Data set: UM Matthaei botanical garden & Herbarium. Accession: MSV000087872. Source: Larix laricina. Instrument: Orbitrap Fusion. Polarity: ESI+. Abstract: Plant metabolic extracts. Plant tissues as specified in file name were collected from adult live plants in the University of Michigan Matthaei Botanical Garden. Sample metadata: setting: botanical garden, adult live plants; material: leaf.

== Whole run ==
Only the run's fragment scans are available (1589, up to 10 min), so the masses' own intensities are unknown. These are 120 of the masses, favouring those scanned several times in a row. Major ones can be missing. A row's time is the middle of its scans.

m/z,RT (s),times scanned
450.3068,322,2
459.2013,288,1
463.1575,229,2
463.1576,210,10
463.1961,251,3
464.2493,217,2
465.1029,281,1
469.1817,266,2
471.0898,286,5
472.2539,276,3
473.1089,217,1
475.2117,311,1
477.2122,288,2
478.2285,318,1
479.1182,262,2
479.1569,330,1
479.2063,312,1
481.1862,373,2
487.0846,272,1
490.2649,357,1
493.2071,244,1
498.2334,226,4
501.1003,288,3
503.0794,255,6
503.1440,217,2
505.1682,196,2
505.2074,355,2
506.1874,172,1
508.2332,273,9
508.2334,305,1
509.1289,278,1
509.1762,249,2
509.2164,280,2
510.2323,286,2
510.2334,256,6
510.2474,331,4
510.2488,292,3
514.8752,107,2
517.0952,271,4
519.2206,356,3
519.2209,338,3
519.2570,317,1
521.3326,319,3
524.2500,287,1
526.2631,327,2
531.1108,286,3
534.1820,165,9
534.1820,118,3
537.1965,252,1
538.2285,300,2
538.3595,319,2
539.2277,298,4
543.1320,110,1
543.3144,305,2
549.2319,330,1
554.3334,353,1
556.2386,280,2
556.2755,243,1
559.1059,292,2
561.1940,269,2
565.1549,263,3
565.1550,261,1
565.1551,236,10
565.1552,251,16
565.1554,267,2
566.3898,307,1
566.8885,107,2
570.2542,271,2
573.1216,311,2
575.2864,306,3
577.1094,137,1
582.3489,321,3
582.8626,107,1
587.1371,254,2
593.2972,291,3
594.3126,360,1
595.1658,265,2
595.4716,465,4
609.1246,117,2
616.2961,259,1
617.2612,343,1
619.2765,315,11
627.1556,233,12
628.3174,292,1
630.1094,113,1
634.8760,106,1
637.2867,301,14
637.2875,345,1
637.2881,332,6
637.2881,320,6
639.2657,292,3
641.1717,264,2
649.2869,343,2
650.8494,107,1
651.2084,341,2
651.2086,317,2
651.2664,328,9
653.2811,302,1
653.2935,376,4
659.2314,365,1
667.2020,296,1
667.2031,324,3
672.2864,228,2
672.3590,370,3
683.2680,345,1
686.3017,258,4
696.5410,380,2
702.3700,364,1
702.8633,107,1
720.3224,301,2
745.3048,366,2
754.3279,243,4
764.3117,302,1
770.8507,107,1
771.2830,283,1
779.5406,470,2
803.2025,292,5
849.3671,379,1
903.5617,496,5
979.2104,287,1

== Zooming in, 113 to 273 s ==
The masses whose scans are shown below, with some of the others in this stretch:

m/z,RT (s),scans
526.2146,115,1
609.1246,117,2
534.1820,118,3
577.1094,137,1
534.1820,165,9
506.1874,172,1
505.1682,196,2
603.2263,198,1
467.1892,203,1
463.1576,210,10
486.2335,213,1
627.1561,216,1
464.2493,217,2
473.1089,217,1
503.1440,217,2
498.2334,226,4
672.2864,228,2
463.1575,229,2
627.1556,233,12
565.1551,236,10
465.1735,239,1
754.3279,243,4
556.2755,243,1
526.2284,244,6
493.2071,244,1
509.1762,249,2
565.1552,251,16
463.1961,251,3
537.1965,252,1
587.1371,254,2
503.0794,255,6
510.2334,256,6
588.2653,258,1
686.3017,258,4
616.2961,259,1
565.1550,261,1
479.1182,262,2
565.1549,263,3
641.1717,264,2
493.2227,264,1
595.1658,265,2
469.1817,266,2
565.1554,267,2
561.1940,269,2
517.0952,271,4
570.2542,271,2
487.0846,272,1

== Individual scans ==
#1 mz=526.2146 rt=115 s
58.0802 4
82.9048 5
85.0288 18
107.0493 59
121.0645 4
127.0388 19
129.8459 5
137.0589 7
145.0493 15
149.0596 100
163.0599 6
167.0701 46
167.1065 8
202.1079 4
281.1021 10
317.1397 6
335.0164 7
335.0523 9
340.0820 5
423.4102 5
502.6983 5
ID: Best ion formula, uncertain: C21H36NO14+.
Peak assignments: 317.1397 C18H21O5+; 281.1021 C14H17O6+; 202.1079 C9H16NO4+; 167.1065 C10H15O2+; 167.0701 C9H11O3+; 163.0599 C6H11O5+; 149.0596 C9H9O2+; 145.0493 C6H9O4+; 137.0589 C8H9O2+; 127.0388 C6H7O3+; 107.0493 C7H7O+; 85.0288 C4H5O2+

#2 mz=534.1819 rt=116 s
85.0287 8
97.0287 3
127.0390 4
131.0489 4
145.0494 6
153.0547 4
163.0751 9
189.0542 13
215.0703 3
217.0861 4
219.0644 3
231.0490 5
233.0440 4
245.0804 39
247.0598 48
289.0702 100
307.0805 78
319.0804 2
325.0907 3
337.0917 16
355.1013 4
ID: Likely formula C22H28O14 ([M+NH4]+, ion C22H32NO14+).
Peak assignments: 355.1013 C16H19O9+; 337.0917 C16H17O8+; 307.0805 C15H15O7+; 289.0702 C15H13O6+; 247.0598 C13H11O5+; 245.0804 C14H13O4+; 231.0490 C9H11O7+; 189.0542 C11H9O3+; 163.0751 C10H11O2+; 153.0547 C8H9O3+; 145.0494 C6H9O4+; 131.0489 C9H7O+; 127.0390 C6H7O3+; 85.0287 C4H5O2+

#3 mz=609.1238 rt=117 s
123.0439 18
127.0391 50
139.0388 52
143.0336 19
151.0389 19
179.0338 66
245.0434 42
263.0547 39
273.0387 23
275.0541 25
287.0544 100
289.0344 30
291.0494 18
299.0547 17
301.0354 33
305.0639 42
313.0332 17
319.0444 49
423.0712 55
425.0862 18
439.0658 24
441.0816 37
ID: The ion is C30H25O14+. Class: Flavonoids.
Peak assignments: 441.0816 C22H17O10+; 439.0658 C22H15O10+; 425.0862 C22H17O9+; 423.0712 C22H15O9+; 319.0444 C15H11O8+; 313.0332 C16H9O7+; 301.0354 C15H9O7+; 299.0547 C16H11O6+; 291.0494 C14H11O7+; 289.0344 C14H9O7+; 287.0544 C15H11O6+; 275.0541 C14H11O6+; 273.0387 C14H9O6+; 263.0547 C13H11O6+; 179.0338 C9H7O4+; 151.0389 C8H7O3+; 143.0336 C6H7O4+; 139.0388 C7H7O3+; 127.0391 C6H7O3+; 123.0439 C7H7O2+

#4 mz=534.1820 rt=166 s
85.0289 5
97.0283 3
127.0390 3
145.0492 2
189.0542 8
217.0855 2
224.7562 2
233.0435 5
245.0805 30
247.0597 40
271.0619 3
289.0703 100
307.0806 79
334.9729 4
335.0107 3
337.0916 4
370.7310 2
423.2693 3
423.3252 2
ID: Likely formula C22H28O14 ([M+NH4]+, ion C22H32NO14+).
Peak assignments: 307.0806 C15H15O7+; 289.0703 C15H13O6+; 247.0597 C13H11O5+; 245.0805 C14H13O4+; 233.0435 C12H9O5+; 189.0542 C11H9O3+; 85.0289 C4H5O2+

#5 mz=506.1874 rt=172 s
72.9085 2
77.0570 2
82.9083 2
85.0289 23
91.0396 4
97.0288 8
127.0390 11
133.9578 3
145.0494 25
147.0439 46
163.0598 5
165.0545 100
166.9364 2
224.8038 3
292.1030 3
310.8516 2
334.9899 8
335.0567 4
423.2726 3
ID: Likely formula C21H28O13 ([M+NH4]+, ion C21H32NO13+). Class: Cinnamic acids and derivatives.
Structure candidates for C21H28O13 [M+NH4]+, most likely first: O=C(C=Cc1ccc(OC2OC(CO)C(O)C(O)C2O)cc1)OC1OC(CO)C(O)C(O)C1O (in silico) 20%; none of these 80%
Peak assignments: 334.9899 C10H7O13+; 165.0545 C9H9O3+; 163.0598 C6H11O5+; 147.0439 C9H7O2+; 145.0494 C6H9O4+; 127.0390 C6H7O3+; 97.0288 C5H5O2+; 85.0289 C4H5O2+

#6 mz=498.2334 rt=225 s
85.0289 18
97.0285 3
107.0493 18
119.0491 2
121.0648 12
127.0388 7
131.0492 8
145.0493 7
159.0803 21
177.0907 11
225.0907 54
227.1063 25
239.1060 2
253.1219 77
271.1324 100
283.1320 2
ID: Likely formula C24H32O10 ([M+NH4]+, ion C24H36NO10+).
Peak assignments: 271.1324 C17H19O3+; 253.1219 C17H17O2+; 227.1063 C15H15O2+; 225.0907 C15H13O2+; 177.0907 C11H13O2+; 159.0803 C11H11O+; 145.0493 C6H9O4+; 131.0492 C9H7O+; 127.0388 C6H7O3+; 121.0648 C8H9O+; 107.0493 C7H7O+; 85.0289 C4H5O2+

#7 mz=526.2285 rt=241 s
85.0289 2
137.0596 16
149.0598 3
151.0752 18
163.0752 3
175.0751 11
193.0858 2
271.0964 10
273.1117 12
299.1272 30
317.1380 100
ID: Tentatively 4,7'-Epoxy-3'-methoxy-4',5,9,9'-lignanetetrol 9'-glucoside, COc1cc(C2Oc3c(O)cc(CCCO)cc3C2COC2OC(CO)C(O)C(O)C2O)ccc1O or a related isomer (C25H32O11, [M+NH4]+). Class: 2-arylbenzofuran flavonoids.
Structure candidates for C25H32O11 [M+NH4]+, most likely first: 4,7'-Epoxy-3'-methoxy-4',5,9,9'-lignanetetrol 9'-glucoside, COc1cc(C2Oc3c(O)cc(CCCO)cc3C2COC2OC(CO)C(O)C(O)C2O)ccc1O 28%; Massonianoside D, COc1cc(C2Oc3c(O)cc(CCCO)cc3C2CO)ccc1OC1OC(CO)C(O)C(O)C1O 4%; none of these 68%
Peak assignments: 317.1380 C18H21O5+; 299.1272 C18H19O4+; 273.1117 C16H17O4+; 271.0964 C16H15O4+; 175.0751 C11H11O2+; 151.0752 C9H11O2+; 137.0596 C8H9O2+

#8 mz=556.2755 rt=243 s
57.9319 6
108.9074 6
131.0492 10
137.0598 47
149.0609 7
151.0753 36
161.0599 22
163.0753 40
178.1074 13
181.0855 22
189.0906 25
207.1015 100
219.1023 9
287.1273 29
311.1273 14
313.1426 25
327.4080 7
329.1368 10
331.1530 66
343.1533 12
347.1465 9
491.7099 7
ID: Best ion formula, uncertain: C27H42NO11+.
Peak assignments: 331.1530 C19H23O5+; 287.1273 C17H19O4+; 219.1023 C13H15O3+; 207.1015 C12H15O3+; 189.0906 C12H13O2+; 181.0855 C10H13O3+; 178.1074 C7H16NO4+; 163.0753 C10H11O2+; 161.0599 C10H9O2+; 151.0753 C9H11O2+; 137.0598 C8H9O2+; 131.0492 C9H7O+

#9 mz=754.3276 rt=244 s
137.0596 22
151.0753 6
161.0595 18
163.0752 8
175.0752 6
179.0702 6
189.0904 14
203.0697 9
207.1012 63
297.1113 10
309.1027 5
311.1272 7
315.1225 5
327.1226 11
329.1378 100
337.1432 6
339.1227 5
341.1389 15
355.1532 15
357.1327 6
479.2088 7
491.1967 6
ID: Best ion formula, uncertain: C36H52NO16+.
Peak assignments: 491.1967 C18H35O15+; 357.1327 C20H21O6+; 355.1532 C21H23O5+; 341.1389 C20H21O5+; 339.1227 C20H19O5+; 337.1432 C21H21O4+; 329.1378 C19H21O5+; 327.1226 C19H19O5+; 315.1225 C18H19O5+; 311.1272 C19H19O4+; 297.1113 C18H17O4+; 207.1012 C12H15O3+; 203.0697 C12H11O3+; 189.0904 C12H13O2+; 179.0702 C10H11O3+; 175.0752 C11H11O2+; 163.0752 C10H11O2+; 161.0595 C10H9O2+; 151.0753 C9H11O2+; 137.0596 C8H9O2+

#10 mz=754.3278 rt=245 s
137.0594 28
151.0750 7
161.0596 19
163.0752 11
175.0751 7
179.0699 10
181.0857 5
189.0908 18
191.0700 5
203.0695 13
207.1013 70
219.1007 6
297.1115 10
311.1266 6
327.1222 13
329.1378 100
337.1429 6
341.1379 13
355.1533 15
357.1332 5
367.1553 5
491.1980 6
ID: Best ion formula, uncertain: C36H52NO16+.
Peak assignments: 491.1980 C18H35O15+; 367.1553 C22H23O5+; 357.1332 C20H21O6+; 355.1533 C21H23O5+; 341.1379 C20H21O5+; 337.1429 C21H21O4+; 329.1378 C19H21O5+; 327.1222 C19H19O5+; 311.1266 C19H19O4+; 297.1115 C18H17O4+; 219.1007 C13H15O3+; 207.1013 C12H15O3+; 203.0695 C12H11O3+; 191.0700 C11H11O3+; 189.0908 C12H13O2+; 181.0857 C10H13O3+; 179.0699 C10H11O3+; 175.0751 C11H11O2+; 163.0752 C10H11O2+; 161.0596 C10H9O2+; 151.0750 C9H11O2+; 137.0594 C8H9O2+

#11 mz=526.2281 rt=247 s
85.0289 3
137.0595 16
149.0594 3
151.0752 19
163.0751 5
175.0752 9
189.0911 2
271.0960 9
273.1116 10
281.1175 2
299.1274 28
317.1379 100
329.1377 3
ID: Tentatively 4,7'-Epoxy-3'-methoxy-4',5,9,9'-lignanetetrol 9'-glucoside, COc1cc(C2Oc3c(O)cc(CCCO)cc3C2COC2OC(CO)C(O)C(O)C2O)ccc1O or a related isomer (C25H32O11, [M+NH4]+). Class: 2-arylbenzofuran flavonoids.
Structure candidates for C25H32O11 [M+NH4]+, most likely first: 4,7'-Epoxy-3'-methoxy-4',5,9,9'-lignanetetrol 9'-glucoside, COc1cc(C2Oc3c(O)cc(CCCO)cc3C2COC2OC(CO)C(O)C(O)C2O)ccc1O 28%; Massonianoside D, COc1cc(C2Oc3c(O)cc(CCCO)cc3C2CO)ccc1OC1OC(CO)C(O)C(O)C1O 4%; none of these 68%
Peak assignments: 317.1379 C18H21O5+; 299.1274 C18H19O4+; 273.1116 C16H17O4+; 271.0960 C16H15O4+; 175.0752 C11H11O2+; 163.0751 C10H11O2+; 151.0752 C9H11O2+; 137.0595 C8H9O2+

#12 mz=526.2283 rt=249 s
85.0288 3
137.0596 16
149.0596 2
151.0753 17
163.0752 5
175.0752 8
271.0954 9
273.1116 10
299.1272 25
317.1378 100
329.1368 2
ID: Tentatively 4,7'-Epoxy-3'-methoxy-4',5,9,9'-lignanetetrol 9'-glucoside, COc1cc(C2Oc3c(O)cc(CCCO)cc3C2COC2OC(CO)C(O)C(O)C2O)ccc1O or a related isomer (C25H32O11, [M+NH4]+). Class: 2-arylbenzofuran flavonoids.
Structure candidates for C25H32O11 [M+NH4]+, most likely first: 4,7'-Epoxy-3'-methoxy-4',5,9,9'-lignanetetrol 9'-glucoside, COc1cc(C2Oc3c(O)cc(CCCO)cc3C2COC2OC(CO)C(O)C(O)C2O)ccc1O 28%; Massonianoside D, COc1cc(C2Oc3c(O)cc(CCCO)cc3C2CO)ccc1OC1OC(CO)C(O)C(O)C1O 4%; none of these 68%
Peak assignments: 317.1378 C18H21O5+; 299.1272 C18H19O4+; 273.1116 C16H17O4+; 271.0954 C16H15O4+; 175.0752 C11H11O2+; 163.0752 C10H11O2+; 151.0753 C9H11O2+; 137.0596 C8H9O2+

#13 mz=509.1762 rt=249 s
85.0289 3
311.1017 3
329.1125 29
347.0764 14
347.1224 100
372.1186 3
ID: Best ion formula, uncertain: C21H35KNaO10+. Another ion of the same compound would help confirm this.
Peak assignments: 347.1224 C15H25KNaO5+; 329.1125 C15H23KNaO4+

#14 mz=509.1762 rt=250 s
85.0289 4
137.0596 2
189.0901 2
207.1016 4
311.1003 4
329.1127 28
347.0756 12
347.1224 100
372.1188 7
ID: Best ion formula, uncertain: C21H35KNaO10+. Another ion of the same compound would help confirm this.
Peak assignments: 347.1224 C15H25KNaO5+; 347.0756 C12H20KO9+; 329.1127 C15H23KNaO4+

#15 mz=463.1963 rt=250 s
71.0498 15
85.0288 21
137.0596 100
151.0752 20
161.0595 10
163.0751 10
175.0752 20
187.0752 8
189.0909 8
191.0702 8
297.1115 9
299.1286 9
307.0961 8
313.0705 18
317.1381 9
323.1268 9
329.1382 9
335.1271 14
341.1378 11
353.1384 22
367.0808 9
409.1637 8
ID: Best ion formula, uncertain: C24H31O9+.
Peak assignments: 409.1637 C24H25O6+ loss of 3 H2O; 353.1384 C21H21O5+; 341.1378 C20H21O5+; 335.1271 C21H19O4+; 329.1382 C19H21O5+; 317.1381 C18H21O5+; 299.1286 C18H19O4+; 297.1115 C18H17O4+; 191.0702 C11H11O3+; 189.0909 C12H13O2+; 187.0752 C12H11O2+; 175.0752 C11H11O2+; 163.0751 C10H11O2+; 161.0595 C10H9O2+; 151.0752 C9H11O2+; 137.0596 C8H9O2+; 85.0288 C4H5O2+; 71.0498 C4H7O+

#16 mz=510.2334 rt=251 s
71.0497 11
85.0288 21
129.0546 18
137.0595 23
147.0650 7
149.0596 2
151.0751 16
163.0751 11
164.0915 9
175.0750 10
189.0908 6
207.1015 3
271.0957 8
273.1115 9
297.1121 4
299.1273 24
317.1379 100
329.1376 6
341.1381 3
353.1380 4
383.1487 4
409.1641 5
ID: C25H32O10, [M+NH4]+: Massonianoside B or an isomer (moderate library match). COc1cc(C2Oc3c(O)cc(CCCO)cc3C2CO)ccc1OC1OC(C)C(O)C(O)C1O. (Phenylpropanoids and polyketides > 2-arylbenzofuran flavonoids).
Peak assignments: 317.1379 C18H21O5+; 299.1273 C18H19O4+; 273.1115 C16H17O4+; 271.0957 C16H15O4+; 189.0908 C12H13O2+; 175.0750 C11H11O2+; 164.0915 C6H14NO4+; 163.0751 C10H11O2+; 151.0751 C9H11O2+; 149.0596 C9H9O2+; 147.0650 C6H11O4+; 137.0595 C8H9O2+; 129.0546 C6H9O3+; 85.0288 C4H5O2+; 71.0497 C4H7O+

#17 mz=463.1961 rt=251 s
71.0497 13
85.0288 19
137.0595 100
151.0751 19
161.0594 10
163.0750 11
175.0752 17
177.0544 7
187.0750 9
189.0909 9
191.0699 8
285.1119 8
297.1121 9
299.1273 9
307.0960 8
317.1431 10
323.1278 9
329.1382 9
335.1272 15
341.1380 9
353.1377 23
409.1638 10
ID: Best ion formula, uncertain: C24H31O9+.
Peak assignments: 409.1638 C24H25O6+ loss of 3 H2O; 353.1377 C21H21O5+; 341.1380 C20H21O5+; 335.1272 C21H19O4+; 329.1382 C19H21O5+; 299.1273 C18H19O4+; 297.1121 C18H17O4+; 285.1119 C17H17O4+; 191.0699 C11H11O3+; 189.0909 C12H13O2+; 187.0750 C12H11O2+; 177.0544 C10H9O3+; 175.0752 C11H11O2+; 163.0750 C10H11O2+; 161.0594 C10H9O2+; 151.0751 C9H11O2+; 137.0595 C8H9O2+; 85.0288 C4H5O2+; 71.0497 C4H7O+

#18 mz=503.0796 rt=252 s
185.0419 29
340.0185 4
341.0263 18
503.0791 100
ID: Tentatively Myricetin-3-O-galactoside, O=c1c(OC2OC(CO)C(O)C(O)C2O)c(-c2cc(O)c(O)c(O)c2)oc2cc(O)cc(O)c12 or a related isomer (C21H20O13, [M+Na]+). Class: Flavonoids.
Peak assignments: 503.0791 precursor; 341.0263 C15H10NaO8+; 340.0185 C15H9NaO8+•; 185.0419 C6H10NaO5+

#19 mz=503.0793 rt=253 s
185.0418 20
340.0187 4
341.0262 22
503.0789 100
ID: Tentatively Myricetin-3-O-galactoside, O=c1c(OC2OC(CO)C(O)C(O)C2O)c(-c2cc(O)c(O)c(O)c2)oc2cc(O)cc(O)c12 or a related isomer (C21H20O13, [M+Na]+). Class: Flavonoids.
Peak assignments: 503.0789 precursor; 341.0262 C15H10NaO8+; 340.0187 C15H9NaO8+•; 185.0418 C6H10NaO5+

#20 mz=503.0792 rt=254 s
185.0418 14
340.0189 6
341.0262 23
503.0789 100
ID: Tentatively Myricetin-3-O-galactoside, O=c1c(OC2OC(CO)C(O)C(O)C2O)c(-c2cc(O)c(O)c(O)c2)oc2cc(O)cc(O)c12 or a related isomer (C21H20O13, [M+Na]+). Class: Flavonoids.
Peak assignments: 503.0789 precursor; 341.0262 C15H10NaO8+; 340.0189 C15H9NaO8+•; 185.0418 C6H10NaO5+

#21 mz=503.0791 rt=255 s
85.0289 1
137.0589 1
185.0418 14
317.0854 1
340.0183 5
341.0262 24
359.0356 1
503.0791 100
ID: Tentatively Myricetin-3-O-galactoside, O=c1c(OC2OC(CO)C(O)C(O)C2O)c(-c2cc(O)c(O)c(O)c2)oc2cc(O)cc(O)c12 or a related isomer (C21H20O13, [M+Na]+). Class: Flavonoids.
Peak assignments: 503.0791 precursor; 341.0262 C15H10NaO8+; 340.0183 C15H9NaO8+•; 185.0418 C6H10NaO5+

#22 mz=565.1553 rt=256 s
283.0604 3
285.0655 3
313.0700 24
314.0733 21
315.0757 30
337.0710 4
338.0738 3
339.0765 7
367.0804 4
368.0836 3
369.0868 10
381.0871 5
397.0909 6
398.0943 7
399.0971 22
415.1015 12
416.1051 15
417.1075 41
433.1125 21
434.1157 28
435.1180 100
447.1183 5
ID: The ion is C26H29O14+. Much of the strong signal is not assigned to this ion.

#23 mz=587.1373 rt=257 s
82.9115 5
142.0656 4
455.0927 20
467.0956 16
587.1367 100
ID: The ion is C26H28NaO14+. Another ion of the same compound would help confirm this.

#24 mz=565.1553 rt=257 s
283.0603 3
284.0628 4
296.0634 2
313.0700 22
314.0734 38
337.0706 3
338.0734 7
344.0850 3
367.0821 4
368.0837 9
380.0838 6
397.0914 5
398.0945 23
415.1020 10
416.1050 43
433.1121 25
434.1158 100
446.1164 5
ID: The ion is C26H29O14+. A better scan would help confirm this. Much of the strong signal is not assigned to this ion.

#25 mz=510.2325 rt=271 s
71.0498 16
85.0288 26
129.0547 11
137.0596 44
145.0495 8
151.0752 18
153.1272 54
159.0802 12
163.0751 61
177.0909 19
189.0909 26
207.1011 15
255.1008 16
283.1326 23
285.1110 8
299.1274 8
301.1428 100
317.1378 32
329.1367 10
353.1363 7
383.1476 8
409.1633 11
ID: Likely formula C25H32O10 ([M+NH4]+, ion C25H36NO10+).
Structure candidates for C25H32O10 [M+NH4]+, most likely first: Massonianoside B, COc1cc(C2Oc3c(O)cc(CCCO)cc3C2CO)ccc1OC1OC(C)C(O)C(O)C1O 29%; COc1cc(C2Oc3c(O)cc(CCCO)cc3C2COC2OC(C)C(O)C(O)C2O)ccc1O 10%; COc1cc(C2Oc3c(OC)cc(CCCO)cc3C2COC2OC(CO)C(O)C2O)ccc1O 9%; none of these 52%
Peak assignments: 409.1633 C24H25O6+; 383.1476 C22H23O6+; 317.1378 C18H21O5+; 301.1428 C18H21O4+; 299.1274 C18H19O4+; 285.1110 C17H17O4+; 283.1326 C18H19O3+; 255.1008 C16H15O3+; 207.1011 C12H15O3+; 189.0909 C12H13O2+; 177.0909 C11H13O2+; 163.0751 C10H11O2+; 159.0802 C11H11O+; 153.1272 C10H17O+; 151.0752 C9H11O2+; 145.0495 C6H9O4+; 137.0596 C8H9O2+; 129.0547 C6H9O3+; 85.0288 C4H5O2+; 71.0498 C4H7O+

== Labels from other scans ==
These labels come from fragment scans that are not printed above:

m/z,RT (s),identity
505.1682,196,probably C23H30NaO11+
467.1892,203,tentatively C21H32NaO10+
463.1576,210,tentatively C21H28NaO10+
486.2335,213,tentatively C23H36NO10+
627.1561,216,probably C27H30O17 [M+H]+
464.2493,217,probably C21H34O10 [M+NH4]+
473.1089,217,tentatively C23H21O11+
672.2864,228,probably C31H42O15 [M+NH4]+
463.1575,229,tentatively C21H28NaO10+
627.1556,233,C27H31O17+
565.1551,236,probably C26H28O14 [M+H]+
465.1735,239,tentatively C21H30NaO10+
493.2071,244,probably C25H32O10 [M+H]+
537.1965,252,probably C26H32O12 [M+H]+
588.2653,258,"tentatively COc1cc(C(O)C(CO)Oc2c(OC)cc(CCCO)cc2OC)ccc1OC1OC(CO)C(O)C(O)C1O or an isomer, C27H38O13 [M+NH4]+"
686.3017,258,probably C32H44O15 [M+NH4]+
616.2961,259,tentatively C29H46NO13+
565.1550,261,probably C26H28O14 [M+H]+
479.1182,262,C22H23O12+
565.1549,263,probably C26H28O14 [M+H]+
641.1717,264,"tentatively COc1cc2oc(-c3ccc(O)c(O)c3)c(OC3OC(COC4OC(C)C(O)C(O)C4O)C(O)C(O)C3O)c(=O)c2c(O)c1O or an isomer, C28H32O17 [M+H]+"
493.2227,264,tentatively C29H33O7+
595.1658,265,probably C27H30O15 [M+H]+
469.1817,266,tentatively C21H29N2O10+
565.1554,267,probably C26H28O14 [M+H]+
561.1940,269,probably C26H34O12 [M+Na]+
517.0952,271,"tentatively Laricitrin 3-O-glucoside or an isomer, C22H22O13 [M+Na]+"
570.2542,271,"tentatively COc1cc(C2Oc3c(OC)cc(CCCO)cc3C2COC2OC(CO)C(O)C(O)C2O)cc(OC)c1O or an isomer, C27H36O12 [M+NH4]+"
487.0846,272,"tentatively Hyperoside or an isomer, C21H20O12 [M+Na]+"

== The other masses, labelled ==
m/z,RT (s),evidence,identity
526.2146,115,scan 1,tentatively C21H36NO14+
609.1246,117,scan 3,C30H25O14+
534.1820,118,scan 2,probably C22H28O14 [M+NH4]+
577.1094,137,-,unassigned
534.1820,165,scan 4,probably C22H28O14 [M+NH4]+
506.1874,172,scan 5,probably C21H28O13 [M+NH4]+
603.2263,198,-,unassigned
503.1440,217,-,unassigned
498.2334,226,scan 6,probably C24H32O10 [M+NH4]+
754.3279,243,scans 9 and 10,tentatively C36H52NO16+
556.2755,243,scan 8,tentatively C27H42NO11+
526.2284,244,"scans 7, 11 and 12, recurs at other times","tentatively 4,7'-Epoxy-3'-methoxy-4',5,9,9'-lignanetetrol 9'-glucoside or an isomer, C25H32O11 [M+NH4]+ (perhaps background, or a peak's tail)"
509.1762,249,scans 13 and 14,tentatively C21H35KNaO10+
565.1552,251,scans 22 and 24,probably C26H29O14+ (the spectrum may be mixed)
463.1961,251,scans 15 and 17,tentatively C24H31O9+
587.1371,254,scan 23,probably C26H28NaO14+
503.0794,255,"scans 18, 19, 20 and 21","tentatively Myricetin-3-O-galactoside or an isomer, C21H20O13 [M+Na]+"
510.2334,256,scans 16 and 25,"tentatively Massonianoside B or an isomer, C25H32O10 [M+NH4]+"